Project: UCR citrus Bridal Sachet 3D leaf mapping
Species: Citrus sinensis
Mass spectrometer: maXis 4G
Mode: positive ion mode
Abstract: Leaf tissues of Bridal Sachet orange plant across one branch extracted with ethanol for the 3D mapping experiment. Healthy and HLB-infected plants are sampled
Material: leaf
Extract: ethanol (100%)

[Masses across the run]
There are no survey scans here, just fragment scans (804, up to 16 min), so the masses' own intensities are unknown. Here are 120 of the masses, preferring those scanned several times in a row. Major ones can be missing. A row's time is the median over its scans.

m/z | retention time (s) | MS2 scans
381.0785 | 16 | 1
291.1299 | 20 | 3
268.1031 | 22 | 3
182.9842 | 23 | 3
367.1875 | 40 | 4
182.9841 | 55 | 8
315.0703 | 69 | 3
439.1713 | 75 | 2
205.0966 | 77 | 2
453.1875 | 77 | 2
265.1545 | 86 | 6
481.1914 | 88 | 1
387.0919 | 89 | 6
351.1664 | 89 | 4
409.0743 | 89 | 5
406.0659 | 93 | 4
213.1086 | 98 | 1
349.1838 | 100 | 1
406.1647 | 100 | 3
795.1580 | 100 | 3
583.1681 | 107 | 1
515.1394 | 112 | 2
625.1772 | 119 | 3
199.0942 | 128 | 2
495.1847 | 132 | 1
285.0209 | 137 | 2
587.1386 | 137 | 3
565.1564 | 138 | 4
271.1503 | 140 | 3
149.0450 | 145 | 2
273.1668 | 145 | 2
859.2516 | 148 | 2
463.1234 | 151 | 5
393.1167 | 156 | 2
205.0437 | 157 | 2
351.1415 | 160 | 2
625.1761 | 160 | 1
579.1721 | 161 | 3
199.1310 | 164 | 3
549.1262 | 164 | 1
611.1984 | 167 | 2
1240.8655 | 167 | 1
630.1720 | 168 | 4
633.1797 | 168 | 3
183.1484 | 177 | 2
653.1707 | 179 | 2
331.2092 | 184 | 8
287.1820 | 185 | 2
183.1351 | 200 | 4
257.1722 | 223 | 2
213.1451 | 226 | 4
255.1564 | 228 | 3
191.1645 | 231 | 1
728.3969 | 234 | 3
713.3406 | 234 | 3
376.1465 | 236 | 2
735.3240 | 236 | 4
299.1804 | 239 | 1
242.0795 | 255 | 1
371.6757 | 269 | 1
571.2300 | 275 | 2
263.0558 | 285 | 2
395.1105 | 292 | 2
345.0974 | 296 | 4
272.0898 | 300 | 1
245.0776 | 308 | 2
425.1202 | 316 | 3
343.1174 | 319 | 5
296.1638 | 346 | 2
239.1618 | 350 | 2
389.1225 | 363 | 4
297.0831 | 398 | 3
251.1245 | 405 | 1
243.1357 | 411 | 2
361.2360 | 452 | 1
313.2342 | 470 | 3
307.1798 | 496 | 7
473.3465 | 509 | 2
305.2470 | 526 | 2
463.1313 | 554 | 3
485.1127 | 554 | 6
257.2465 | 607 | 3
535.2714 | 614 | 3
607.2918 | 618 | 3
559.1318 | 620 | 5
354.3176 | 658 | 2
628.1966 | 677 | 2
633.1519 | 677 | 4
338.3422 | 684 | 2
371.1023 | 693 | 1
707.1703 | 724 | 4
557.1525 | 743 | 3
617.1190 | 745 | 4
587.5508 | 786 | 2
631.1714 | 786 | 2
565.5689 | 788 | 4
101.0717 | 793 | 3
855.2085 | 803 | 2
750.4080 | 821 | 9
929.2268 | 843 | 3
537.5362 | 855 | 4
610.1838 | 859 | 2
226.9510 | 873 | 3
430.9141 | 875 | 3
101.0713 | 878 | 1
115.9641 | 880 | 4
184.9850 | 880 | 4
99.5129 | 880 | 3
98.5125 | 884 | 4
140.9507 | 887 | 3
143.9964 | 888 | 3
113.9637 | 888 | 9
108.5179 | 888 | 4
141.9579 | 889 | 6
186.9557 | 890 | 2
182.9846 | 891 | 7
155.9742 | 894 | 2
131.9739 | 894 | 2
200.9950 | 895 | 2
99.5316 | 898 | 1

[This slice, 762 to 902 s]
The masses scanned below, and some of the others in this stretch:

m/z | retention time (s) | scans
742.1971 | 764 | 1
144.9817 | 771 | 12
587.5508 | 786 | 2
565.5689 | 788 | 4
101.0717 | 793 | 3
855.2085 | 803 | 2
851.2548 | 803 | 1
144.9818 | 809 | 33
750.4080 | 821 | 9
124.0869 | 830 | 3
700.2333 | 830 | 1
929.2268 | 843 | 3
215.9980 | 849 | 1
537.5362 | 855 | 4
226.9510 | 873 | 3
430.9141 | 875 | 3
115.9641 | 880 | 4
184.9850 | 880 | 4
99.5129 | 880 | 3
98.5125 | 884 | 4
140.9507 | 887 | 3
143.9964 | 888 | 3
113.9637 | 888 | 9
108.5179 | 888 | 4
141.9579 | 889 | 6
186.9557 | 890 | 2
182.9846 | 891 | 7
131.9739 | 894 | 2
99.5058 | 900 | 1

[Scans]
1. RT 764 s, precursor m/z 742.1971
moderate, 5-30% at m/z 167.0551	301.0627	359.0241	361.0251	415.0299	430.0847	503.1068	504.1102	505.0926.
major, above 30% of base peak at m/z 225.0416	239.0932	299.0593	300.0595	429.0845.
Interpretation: Reads as siloxane background ion.

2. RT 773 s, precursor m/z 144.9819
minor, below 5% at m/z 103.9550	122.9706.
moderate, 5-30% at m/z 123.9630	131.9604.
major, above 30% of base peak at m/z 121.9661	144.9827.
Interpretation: Reads as inorganic or metal-containing ion.

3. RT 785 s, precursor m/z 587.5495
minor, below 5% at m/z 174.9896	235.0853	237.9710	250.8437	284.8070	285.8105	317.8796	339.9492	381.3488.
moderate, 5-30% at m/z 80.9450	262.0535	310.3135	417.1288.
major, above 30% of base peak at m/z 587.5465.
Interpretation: Composition C36H72N2NaO2+; not identified further. This ion alone may not settle the call.

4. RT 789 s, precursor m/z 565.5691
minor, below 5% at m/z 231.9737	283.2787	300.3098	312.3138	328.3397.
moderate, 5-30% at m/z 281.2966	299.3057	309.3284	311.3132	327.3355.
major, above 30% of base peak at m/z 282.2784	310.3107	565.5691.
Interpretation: Likely N-[2-(hexadecanoylamino)ethyl]octadecanamide, CCCCCCCCCCCCCCCCCC(=O)NCCNC(=O)CCCCCCCCCCCCCCC or a close isomer (C36H72N2O2, [M+H]+).
Annotated peaks:
- 281.2966: C18H37N2+
- 282.2784: C18H36NO+
- 299.3057: C18H39N2O+
- 310.3107: C20H40NO+
- 327.3355: C20H43N2O+
- 565.5691: C36H73N2O2+ precursor

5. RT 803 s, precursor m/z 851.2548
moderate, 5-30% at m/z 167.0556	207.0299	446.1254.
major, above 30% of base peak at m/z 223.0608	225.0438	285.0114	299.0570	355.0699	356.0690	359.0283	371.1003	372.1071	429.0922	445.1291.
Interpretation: Reads as siloxane background ion.

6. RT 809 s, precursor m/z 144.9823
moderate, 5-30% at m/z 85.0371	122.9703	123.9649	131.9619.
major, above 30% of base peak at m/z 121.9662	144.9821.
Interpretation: Reads as inorganic or metal-containing ion.

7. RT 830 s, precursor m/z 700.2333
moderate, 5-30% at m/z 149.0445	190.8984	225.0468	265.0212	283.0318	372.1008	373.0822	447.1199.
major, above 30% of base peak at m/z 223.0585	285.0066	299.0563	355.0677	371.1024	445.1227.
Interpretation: Reads as siloxane background ion. A better scan would help confirm this.

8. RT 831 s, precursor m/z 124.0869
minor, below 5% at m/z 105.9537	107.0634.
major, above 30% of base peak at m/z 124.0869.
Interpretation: Composition C6H10N3+; not identified further. A better scan would help confirm this.

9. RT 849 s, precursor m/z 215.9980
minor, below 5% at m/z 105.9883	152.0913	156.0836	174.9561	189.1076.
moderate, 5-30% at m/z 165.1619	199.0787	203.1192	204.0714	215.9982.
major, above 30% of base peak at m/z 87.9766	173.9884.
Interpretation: Reads as inorganic or metal-containing ion. A better scan would help confirm this.

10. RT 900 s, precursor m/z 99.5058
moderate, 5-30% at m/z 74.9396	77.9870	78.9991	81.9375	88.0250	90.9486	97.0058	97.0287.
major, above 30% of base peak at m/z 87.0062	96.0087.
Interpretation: Unknown.

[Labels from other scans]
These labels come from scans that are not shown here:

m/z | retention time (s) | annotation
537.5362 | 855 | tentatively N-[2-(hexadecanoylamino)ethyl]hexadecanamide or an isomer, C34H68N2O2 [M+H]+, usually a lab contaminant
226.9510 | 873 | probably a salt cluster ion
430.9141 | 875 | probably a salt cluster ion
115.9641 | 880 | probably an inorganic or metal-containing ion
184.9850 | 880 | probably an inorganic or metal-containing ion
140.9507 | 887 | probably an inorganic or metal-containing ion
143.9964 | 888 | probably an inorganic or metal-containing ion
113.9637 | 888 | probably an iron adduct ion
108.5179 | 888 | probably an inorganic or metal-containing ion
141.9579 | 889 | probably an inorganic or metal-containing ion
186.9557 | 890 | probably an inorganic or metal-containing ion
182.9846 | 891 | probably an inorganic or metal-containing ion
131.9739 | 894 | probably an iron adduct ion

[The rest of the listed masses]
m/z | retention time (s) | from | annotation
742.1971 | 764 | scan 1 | probably a siloxane background ion
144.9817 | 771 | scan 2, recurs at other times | probably an inorganic or metal-containing ion (perhaps background, or a peak's tail)
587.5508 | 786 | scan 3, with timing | probably [M+Na]+ of the molecule that gives 565.5689 (likely N-[2-(hexadecanoylamino)ethyl]octadecanamide or an isomer), usually a lab contaminant
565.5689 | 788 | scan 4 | likely N-[2-(hexadecanoylamino)ethyl]octadecanamide or an isomer, C36H72N2O2 [M+H]+, usually a lab contaminant
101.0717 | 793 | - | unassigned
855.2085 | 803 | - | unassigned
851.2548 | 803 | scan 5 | probably a siloxane background ion
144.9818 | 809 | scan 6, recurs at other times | probably an inorganic or metal-containing ion (perhaps background, or a peak's tail)
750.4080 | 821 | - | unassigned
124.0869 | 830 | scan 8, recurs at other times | probably C6H10N3+ (perhaps background, or a peak's tail)
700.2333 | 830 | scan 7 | probably a siloxane background ion
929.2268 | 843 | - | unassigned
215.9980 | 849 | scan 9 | probably an inorganic or metal-containing ion
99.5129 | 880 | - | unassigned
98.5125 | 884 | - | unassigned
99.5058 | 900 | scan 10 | unassigned

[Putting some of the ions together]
- At 788 s, 2 masses probably come from one molecule, likely N-[2-(hexadecanoylamino)ethyl]octadecanamide or an isomer (C36H72N2O2), usually a lab contaminant: 565.5689 [M+H]+ and 587.5508 [M+Na]+.